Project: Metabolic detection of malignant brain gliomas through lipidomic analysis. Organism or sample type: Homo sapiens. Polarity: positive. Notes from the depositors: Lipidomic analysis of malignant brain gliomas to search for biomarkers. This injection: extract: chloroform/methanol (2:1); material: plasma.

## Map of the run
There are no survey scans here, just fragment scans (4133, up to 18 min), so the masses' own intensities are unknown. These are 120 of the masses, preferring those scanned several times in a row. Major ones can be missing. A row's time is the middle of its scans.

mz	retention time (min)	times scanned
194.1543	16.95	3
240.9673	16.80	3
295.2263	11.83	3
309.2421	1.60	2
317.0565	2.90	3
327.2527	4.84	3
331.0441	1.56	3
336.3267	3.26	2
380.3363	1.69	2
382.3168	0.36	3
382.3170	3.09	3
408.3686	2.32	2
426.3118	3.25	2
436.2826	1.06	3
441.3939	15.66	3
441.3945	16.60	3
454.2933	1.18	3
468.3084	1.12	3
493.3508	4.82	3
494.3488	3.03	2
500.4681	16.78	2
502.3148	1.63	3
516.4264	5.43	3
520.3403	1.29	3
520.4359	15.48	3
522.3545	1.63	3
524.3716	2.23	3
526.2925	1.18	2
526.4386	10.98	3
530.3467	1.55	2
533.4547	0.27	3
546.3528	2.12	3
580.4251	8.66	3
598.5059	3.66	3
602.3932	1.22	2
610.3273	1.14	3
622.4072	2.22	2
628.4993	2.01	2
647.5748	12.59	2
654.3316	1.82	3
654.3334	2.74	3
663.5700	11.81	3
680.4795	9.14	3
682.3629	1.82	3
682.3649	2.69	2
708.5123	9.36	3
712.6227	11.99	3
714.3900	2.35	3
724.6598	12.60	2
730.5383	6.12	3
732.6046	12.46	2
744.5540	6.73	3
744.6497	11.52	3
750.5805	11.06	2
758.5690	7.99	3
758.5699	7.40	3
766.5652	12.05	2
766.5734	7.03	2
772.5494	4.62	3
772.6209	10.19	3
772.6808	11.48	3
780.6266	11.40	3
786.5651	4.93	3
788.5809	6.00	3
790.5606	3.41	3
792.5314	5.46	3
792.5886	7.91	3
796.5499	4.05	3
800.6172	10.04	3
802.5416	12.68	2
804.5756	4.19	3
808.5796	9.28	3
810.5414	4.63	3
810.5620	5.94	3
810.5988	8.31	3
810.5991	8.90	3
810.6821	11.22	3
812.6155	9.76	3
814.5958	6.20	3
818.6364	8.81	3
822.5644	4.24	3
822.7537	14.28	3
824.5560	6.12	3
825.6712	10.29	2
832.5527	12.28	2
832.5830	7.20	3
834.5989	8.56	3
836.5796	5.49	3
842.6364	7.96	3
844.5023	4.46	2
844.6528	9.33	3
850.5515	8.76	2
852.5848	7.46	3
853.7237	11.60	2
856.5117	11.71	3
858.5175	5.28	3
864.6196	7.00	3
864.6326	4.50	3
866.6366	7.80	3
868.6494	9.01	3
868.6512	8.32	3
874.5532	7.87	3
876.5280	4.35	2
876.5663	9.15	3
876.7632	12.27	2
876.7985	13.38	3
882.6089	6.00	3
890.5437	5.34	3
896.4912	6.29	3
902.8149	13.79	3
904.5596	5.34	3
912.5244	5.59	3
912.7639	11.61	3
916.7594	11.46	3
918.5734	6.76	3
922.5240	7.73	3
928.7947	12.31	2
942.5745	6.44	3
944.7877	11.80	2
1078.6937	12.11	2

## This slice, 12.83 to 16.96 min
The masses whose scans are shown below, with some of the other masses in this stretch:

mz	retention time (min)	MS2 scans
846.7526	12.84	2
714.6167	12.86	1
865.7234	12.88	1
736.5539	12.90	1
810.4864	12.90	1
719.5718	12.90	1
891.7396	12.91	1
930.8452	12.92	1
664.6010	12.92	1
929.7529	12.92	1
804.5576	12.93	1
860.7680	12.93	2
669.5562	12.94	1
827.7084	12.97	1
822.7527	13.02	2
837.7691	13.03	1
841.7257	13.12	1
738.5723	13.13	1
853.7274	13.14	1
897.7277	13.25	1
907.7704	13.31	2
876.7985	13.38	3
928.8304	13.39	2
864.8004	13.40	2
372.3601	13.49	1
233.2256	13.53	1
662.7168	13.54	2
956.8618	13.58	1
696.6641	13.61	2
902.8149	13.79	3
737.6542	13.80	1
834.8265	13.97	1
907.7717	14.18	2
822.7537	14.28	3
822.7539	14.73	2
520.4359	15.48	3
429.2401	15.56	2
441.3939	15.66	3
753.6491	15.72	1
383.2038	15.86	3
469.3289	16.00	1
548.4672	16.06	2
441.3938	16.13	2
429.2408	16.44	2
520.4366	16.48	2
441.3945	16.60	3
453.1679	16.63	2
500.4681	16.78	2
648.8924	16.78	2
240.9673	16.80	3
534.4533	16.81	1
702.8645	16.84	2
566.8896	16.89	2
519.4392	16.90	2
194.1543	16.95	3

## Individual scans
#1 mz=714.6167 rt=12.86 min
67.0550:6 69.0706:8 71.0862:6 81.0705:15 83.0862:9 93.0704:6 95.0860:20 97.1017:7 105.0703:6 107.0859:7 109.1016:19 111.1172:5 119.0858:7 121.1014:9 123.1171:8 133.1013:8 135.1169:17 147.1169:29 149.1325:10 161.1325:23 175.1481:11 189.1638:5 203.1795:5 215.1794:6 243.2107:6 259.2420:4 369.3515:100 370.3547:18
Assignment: CE 22:6, C49H76O2, [M+NH4]+; cholesteryl ester by its class-specific fragments. The chain is known only by its carbons and double bonds.
Peak assignments: m/z 67.0550 C5H7+; m/z 69.0706 C5H9+; m/z 71.0862 C5H11+; m/z 81.0705 C6H9+; m/z 83.0862 C6H11+; m/z 93.0704 C7H9+; m/z 95.0860 C7H11+; m/z 97.1017 C7H13+; m/z 105.0703 C8H9+; m/z 107.0859 C8H11+; m/z 109.1016 C8H13+; m/z 111.1172 C8H15+; m/z 119.0858 C9H11+; m/z 121.1014 C9H13+; m/z 123.1171 C9H15+; m/z 133.1013 C10H13+; m/z 135.1169 C10H15+; m/z 147.1169 C11H15+; m/z 149.1325 C11H17+; m/z 161.1325 C12H17+; m/z 175.1481 C13H19+; m/z 189.1638 C14H21+; m/z 203.1795 C15H23+; m/z 215.1794 C16H23+; m/z 243.2107 C18H27+; m/z 259.2420 C19H31+; m/z 369.3515 C27H45+

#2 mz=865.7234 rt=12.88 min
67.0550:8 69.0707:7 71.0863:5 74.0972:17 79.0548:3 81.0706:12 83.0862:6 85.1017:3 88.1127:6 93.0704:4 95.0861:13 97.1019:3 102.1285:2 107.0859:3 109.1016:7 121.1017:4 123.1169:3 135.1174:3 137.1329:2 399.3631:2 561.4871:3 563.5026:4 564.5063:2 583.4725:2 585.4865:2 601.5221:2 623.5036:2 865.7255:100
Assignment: Ion formula C54H98NaO6+; adduct and structure open. Likely class: Glycerolipids.
Peak assignments: m/z 67.0550 C5H7+; m/z 69.0707 C5H9+; m/z 71.0863 C5H11+; m/z 79.0548 C6H7+; m/z 81.0706 C6H9+; m/z 83.0862 C6H11+; m/z 85.1017 C6H13+; m/z 93.0704 C7H9+; m/z 95.0861 C7H11+; m/z 97.1019 C7H13+; m/z 107.0859 C8H11+; m/z 109.1016 C8H13+; m/z 121.1017 C9H13+; m/z 123.1169 C9H15+; m/z 135.1174 C10H15+; m/z 137.1329 C10H17+; m/z 623.5036 C39H68NaO4+; m/z 865.7255 C54H98NaO6+ precursor

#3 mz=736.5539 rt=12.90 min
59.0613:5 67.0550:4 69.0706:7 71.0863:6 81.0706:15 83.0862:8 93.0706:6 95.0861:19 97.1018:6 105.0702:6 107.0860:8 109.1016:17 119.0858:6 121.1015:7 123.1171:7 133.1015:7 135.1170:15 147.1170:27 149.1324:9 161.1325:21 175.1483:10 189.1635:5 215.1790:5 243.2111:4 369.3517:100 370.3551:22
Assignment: By mass alone: 161.1325 C12H17+, 149.1324 C11H17+, 147.1170 C11H15+, 135.1170 C10H15+, 133.1015 C10H13+, 123.1171 C9H15+, 121.1015 C9H13+, 119.0858 C9H11+, 109.1016 C8H13+, 107.0860 C8H11+, 105.0702 C8H9+, 97.1018 C7H13+, 95.0861 C7H11+, 93.0706 C7H9+, 83.0862 C6H11+, 81.0706 C6H9+, 71.0863 C5H11+, 69.0706 C5H9+, 59.0613 C2H7N2+.

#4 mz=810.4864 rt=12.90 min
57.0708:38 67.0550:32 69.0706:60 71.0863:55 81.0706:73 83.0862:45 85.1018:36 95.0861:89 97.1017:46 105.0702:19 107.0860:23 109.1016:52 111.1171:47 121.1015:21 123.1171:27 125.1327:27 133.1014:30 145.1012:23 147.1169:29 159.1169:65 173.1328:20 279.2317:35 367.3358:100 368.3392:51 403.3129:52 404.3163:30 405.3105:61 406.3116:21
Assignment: By mass alone: 173.1328 C13H17+, 159.1169 C12H15+, 147.1169 C11H15+, 145.1012 C11H13+, 133.1014 C10H13+, 125.1327 C9H17+, 123.1171 C9H15+, 121.1015 C9H13+, 111.1171 C8H15+, 109.1016 C8H13+, 107.0860 C8H11+, 105.0702 C8H9+, 97.1017 C7H13+, 95.0861 C7H11+, 85.1018 C6H13+, 83.0862 C6H11+, 81.0706 C6H9+, 71.0863 C5H11+, 69.0706 C5H9+, 67.0550 C5H7+, 57.0708 C4H9+.

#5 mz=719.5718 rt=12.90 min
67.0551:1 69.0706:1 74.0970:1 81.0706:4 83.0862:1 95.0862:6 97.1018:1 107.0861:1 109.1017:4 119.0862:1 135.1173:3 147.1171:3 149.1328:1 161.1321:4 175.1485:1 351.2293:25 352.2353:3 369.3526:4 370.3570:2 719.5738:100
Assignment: Elutes with scan 1, and the two masses fit one molecule, C49H76O2, as [M+NH4]+ there and [M+Na]+ here. A weak lead: CE 22:6, C49H76O2, [M+Na]+.
Peak assignments: m/z 67.0551 C5H7+; m/z 69.0706 C5H9+; m/z 81.0706 C6H9+; m/z 83.0862 C6H11+; m/z 95.0862 C7H11+; m/z 97.1018 C7H13+; m/z 107.0861 C8H11+; m/z 109.1017 C8H13+; m/z 119.0862 C9H11+; m/z 135.1173 C10H15+; m/z 147.1171 C11H15+; m/z 149.1328 C11H17+; m/z 175.1485 C13H19+; m/z 351.2293 C22H32NaO2+; m/z 719.5738 C49H76NaO2+ precursor

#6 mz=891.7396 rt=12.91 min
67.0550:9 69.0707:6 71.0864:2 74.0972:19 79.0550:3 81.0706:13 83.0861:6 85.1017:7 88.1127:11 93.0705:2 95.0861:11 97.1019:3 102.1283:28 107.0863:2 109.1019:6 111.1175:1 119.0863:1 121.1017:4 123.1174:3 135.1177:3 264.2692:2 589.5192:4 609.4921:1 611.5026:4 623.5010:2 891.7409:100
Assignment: Ion formula C56H100NaO6+; adduct and structure open. Likely class: Glycerolipids.
Peak assignments: m/z 67.0550 C5H7+; m/z 69.0707 C5H9+; m/z 71.0864 C5H11+; m/z 79.0550 C6H7+; m/z 81.0706 C6H9+; m/z 83.0861 C6H11+; m/z 85.1017 C6H13+; m/z 93.0705 C7H9+; m/z 95.0861 C7H11+; m/z 97.1019 C7H13+; m/z 107.0863 C8H11+; m/z 109.1019 C8H13+; m/z 111.1175 C8H15+; m/z 119.0863 C9H11+; m/z 121.1017 C9H13+; m/z 123.1174 C9H15+; m/z 135.1177 C10H15+; m/z 623.5010 C39H68NaO4+; m/z 891.7409 C56H100NaO6+ precursor

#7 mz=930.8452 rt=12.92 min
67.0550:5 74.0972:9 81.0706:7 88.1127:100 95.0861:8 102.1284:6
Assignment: By mass alone: 102.1284 C6H16N+, 95.0861 C7H11+, 88.1127 C5H14N+, 81.0706 C6H9+, 74.0972 C4H12N+, 67.0550 C5H7+.

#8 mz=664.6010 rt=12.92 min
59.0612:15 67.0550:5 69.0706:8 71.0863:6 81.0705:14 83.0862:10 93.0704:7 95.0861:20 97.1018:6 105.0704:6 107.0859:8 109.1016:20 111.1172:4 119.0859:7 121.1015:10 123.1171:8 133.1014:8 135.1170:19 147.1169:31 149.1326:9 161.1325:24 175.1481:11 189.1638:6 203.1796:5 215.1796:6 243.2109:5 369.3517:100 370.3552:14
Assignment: cholesteryl ester; CE 18:3; C45H74O2; [M+NH4]+.
Peak assignments: m/z 67.0550 C5H7+; m/z 69.0706 C5H9+; m/z 71.0863 C5H11+; m/z 81.0705 C6H9+; m/z 83.0862 C6H11+; m/z 93.0704 C7H9+; m/z 95.0861 C7H11+; m/z 97.1018 C7H13+; m/z 105.0704 C8H9+; m/z 107.0859 C8H11+; m/z 109.1016 C8H13+; m/z 111.1172 C8H15+; m/z 119.0859 C9H11+; m/z 121.1015 C9H13+; m/z 123.1171 C9H15+; m/z 133.1014 C10H13+; m/z 135.1170 C10H15+; m/z 147.1169 C11H15+; m/z 149.1326 C11H17+; m/z 161.1325 C12H17+; m/z 175.1481 C13H19+; m/z 189.1638 C14H21+; m/z 203.1796 C15H23+; m/z 215.1796 C16H23+; m/z 243.2109 C18H27+; m/z 369.3517 C27H45+

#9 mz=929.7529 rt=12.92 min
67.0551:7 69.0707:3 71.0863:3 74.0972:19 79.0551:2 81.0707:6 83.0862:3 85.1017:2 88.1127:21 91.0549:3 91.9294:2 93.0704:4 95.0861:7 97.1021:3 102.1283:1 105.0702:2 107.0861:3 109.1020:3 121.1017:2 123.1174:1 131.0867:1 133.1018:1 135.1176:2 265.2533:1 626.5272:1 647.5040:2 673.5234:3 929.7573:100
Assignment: Ion formula C59H102NaO6+; adduct and structure open.
Peak assignments: m/z 67.0551 C5H7+; m/z 69.0707 C5H9+; m/z 71.0863 C5H11+; m/z 79.0551 C6H7+; m/z 81.0707 C6H9+; m/z 83.0862 C6H11+; m/z 85.1017 C6H13+; m/z 91.0549 C7H7+; m/z 93.0704 C7H9+; m/z 95.0861 C7H11+; m/z 97.1021 C7H13+; m/z 105.0702 C8H9+; m/z 107.0861 C8H11+; m/z 109.1020 C8H13+; m/z 121.1017 C9H13+; m/z 123.1174 C9H15+; m/z 131.0867 C10H11+; m/z 133.1018 C10H13+; m/z 135.1176 C10H15+; m/z 265.2533 C18H33O+; m/z 673.5234 C43H70NaO4+; m/z 929.7573 C59H102NaO6+ precursor

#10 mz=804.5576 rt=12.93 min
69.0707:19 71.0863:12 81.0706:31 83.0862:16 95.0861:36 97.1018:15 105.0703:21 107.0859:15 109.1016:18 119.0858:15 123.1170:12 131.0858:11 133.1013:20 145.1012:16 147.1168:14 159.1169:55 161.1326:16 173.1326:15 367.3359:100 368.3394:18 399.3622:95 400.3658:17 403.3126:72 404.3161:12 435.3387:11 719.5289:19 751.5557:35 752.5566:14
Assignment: By mass alone: 161.1326 C12H17+, 159.1169 C12H15+, 147.1168 C11H15+, 145.1012 C11H13+, 133.1013 C10H13+, 131.0858 C10H11+, 123.1170 C9H15+, 119.0858 C9H11+, 109.1016 C8H13+, 107.0859 C8H11+, 105.0703 C8H9+, 97.1018 C7H13+, 95.0861 C7H11+, 83.0862 C6H11+, 81.0706 C6H9+, 71.0863 C5H11+, 69.0707 C5H9+.

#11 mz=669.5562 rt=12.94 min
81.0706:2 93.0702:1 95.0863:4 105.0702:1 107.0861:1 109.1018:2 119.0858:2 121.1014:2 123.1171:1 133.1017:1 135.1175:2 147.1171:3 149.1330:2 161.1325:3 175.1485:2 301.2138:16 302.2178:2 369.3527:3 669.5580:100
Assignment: Appears at about the same time as scan 8, and together they fit one molecule, C45H74O2, as [M+NH4]+ there and [M+Na]+ here. A weak lead: CE 18:3, C45H74O2, [M+Na]+.
Peak assignments: m/z 81.0706 C6H9+; m/z 93.0702 C7H9+; m/z 95.0863 C7H11+; m/z 105.0702 C8H9+; m/z 107.0861 C8H11+; m/z 109.1018 C8H13+; m/z 119.0858 C9H11+; m/z 121.1014 C9H13+; m/z 123.1171 C9H15+; m/z 133.1017 C10H13+; m/z 135.1175 C10H15+; m/z 147.1171 C11H15+; m/z 149.1330 C11H17+; m/z 161.1325 C12H17+; m/z 175.1485 C13H19+; m/z 301.2138 C18H30NaO2+; m/z 669.5580 C45H74NaO2+ precursor

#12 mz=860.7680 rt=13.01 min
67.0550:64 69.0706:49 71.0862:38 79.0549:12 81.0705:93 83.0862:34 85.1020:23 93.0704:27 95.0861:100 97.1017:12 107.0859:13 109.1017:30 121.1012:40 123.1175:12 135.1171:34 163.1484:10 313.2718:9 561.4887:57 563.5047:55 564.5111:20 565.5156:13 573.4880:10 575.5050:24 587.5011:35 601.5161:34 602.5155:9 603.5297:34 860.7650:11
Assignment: Lipid: TG 51:3 (C54H98O6, [M+NH4]+).
Peak assignments: m/z 67.0550 C5H7+; m/z 69.0706 C5H9+; m/z 71.0862 C5H11+; m/z 79.0549 C6H7+; m/z 81.0705 C6H9+; m/z 83.0862 C6H11+; m/z 85.1020 C6H13+; m/z 93.0704 C7H9+; m/z 95.0861 C7H11+; m/z 97.1017 C7H13+; m/z 107.0859 C8H11+; m/z 109.1017 C8H13+; m/z 121.1012 C9H13+; m/z 123.1175 C9H15+; m/z 135.1171 C10H15+; m/z 163.1484 C12H19+; m/z 561.4887 C36H65O4+; m/z 563.5047 C36H67O4+; m/z 573.4880 C37H65O4+; m/z 575.5050 C37H67O4+; m/z 602.5155 C38H68NO4+; m/z 860.7650 C54H102NO6+ precursor

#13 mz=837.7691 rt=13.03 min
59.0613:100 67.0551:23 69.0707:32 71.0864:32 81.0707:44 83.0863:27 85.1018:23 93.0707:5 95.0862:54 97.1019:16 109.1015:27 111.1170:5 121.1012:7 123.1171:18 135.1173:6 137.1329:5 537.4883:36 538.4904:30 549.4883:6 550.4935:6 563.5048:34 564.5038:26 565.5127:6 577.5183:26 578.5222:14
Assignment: Ion formula C52H102NO6+; adduct and structure open. Likely class: Glycerolipids. The selected precursor is its M+1 isotope peak.

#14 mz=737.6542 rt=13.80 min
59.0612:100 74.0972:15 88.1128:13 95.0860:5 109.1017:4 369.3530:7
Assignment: Formula candidates: C48H85N2O3+, score 0.19. By mass alone: 95.0860 C7H11+, 88.1128 C5H14N+, 74.0972 C4H12N+, 59.0612 C2H7N2+.

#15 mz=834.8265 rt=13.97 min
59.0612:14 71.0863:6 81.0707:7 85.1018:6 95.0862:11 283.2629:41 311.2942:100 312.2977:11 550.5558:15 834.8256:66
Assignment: By mass alone: 95.0862 C7H11+, 85.1018 C6H13+, 81.0707 C6H9+, 71.0863 C5H11+, 59.0612 C2H7N2+.

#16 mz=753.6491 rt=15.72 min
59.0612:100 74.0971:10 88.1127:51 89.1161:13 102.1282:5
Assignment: Best ion formula, uncertain: C48H85N2O4+. This ion alone may not settle the call.
Peak assignments: m/z 59.0612 C2H7N2+; m/z 74.0971 C4H12N+; m/z 88.1127 C5H14N+; m/z 102.1282 C6H16N+

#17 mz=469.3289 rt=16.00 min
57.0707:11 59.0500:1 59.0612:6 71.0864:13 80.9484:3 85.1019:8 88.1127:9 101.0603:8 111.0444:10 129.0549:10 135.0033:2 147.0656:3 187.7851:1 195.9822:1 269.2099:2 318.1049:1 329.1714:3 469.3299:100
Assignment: By mass alone: 88.1127 C5H14N+, 85.1019 C6H13+, 71.0864 C5H11+, 59.0612 C2H7N2+, 59.0500 C3H7O+, 57.0707 C4H9+.

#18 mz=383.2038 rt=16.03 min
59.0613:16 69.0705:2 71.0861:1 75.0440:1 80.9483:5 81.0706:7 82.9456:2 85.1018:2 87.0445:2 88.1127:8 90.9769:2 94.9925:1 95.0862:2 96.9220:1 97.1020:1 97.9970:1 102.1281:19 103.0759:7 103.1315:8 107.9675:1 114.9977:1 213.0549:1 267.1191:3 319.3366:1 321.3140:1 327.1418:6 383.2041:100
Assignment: Best ion formula, uncertain: C18H32NaO7+.

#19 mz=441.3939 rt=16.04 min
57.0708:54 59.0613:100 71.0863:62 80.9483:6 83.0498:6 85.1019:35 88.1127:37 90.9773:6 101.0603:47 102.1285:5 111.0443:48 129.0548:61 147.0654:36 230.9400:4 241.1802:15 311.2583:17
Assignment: Ion C27H53O4+, likely [M+H]+ of C27H52O4; structure open. Likely class: Fatty Acyls.
Structure candidates for C27H52O4 [M+H]+, most likely first: CCCCCCCCCCCCCOC(=O)CCCCC(=O)OCCCCCCCC (in silico), p=0.14; not listed, p=0.86
Peak assignments: m/z 57.0708 C4H9+; m/z 71.0863 C5H11+; m/z 83.0498 C5H7O+; m/z 85.1019 C6H13+; m/z 101.0603 C5H9O2+; m/z 111.0443 C6H7O2+; m/z 129.0548 C6H9O3+; m/z 147.0654 C6H11O4+; m/z 241.1802 C14H25O3+; m/z 311.2583 C19H35O3+

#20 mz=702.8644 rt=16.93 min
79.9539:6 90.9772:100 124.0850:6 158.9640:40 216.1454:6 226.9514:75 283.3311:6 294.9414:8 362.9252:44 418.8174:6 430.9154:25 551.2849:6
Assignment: Likely salt cluster ion.

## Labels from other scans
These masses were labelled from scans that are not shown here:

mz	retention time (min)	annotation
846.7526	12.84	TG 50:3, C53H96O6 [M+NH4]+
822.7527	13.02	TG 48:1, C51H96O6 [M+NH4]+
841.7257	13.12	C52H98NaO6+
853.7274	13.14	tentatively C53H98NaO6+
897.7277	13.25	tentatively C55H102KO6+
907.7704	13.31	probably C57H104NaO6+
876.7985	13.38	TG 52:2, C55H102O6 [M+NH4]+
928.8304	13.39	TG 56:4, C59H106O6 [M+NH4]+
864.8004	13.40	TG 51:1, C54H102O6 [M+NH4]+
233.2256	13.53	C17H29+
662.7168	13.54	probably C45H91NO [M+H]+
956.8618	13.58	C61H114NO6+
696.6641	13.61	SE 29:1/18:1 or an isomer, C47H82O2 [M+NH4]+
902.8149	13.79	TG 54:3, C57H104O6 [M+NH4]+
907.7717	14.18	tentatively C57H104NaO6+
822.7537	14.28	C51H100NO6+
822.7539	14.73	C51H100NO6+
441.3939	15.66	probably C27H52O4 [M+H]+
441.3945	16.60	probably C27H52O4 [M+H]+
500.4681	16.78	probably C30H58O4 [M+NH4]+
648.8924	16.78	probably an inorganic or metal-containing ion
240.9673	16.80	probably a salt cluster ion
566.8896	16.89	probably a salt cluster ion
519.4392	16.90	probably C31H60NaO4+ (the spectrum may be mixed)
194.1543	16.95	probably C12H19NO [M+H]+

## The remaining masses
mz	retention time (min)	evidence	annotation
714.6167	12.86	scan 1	CE 22:6, C49H76O2 [M+NH4]+
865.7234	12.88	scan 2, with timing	probably [M+Na]+ of the molecule that gives 860.7680 (TG 51:3)
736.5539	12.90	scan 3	unlabelled
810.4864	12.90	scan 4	unlabelled
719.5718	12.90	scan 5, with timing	probably [M+Na]+ of the molecule that gives 714.6167 (CE 22:6)
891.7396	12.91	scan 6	C56H100NaO6+
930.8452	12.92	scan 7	unlabelled
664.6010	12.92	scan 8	CE 18:3, C45H74O2 [M+NH4]+
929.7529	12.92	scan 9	C59H102NaO6+
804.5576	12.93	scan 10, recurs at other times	unlabelled (perhaps background, or a peak's tail)
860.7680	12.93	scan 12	TG 51:3, C54H98O6 [M+NH4]+
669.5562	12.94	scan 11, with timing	probably [M+Na]+ of the molecule that gives 664.6010 (CE 18:3)
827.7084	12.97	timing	probably [M+Na]+ of the molecule that gives 822.7527 (TG 48:1)
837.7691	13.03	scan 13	perhaps an isotope peak of C52H102NO6+
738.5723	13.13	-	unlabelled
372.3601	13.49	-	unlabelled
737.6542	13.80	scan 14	unlabelled
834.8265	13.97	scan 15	unlabelled
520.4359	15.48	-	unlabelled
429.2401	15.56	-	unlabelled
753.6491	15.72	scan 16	tentatively C48H85N2O4+
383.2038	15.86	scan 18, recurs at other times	tentatively C18H32NaO7+ (perhaps background, or a peak's tail)
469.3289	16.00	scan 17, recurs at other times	unlabelled (perhaps background, or a peak's tail)
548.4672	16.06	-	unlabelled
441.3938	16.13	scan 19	probably C27H52O4 [M+H]+
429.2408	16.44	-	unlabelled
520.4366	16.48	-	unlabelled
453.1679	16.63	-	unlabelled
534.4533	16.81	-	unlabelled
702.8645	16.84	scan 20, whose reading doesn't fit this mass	unlabelled

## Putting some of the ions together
- At 12.86 min, 2 masses probably come from one molecule, CE 22:6 (C49H76O2): 714.6167 [M+NH4]+ and 719.5718 [M+Na]+.
- At 12.92 min, 2 masses probably come from one molecule, CE 18:3 (C45H74O2): 664.6010 [M+NH4]+ and 669.5562 [M+Na]+.
- At 12.93 min, 2 masses probably come from one molecule, TG 51:3 (C54H98O6): 860.7680 [M+NH4]+ and 865.7234 [M+Na]+.
- At 13.02 min, 2 masses probably come from one molecule, TG 48:1 (C51H96O6): 822.7527 [M+NH4]+ and 827.7084 [M+Na]+.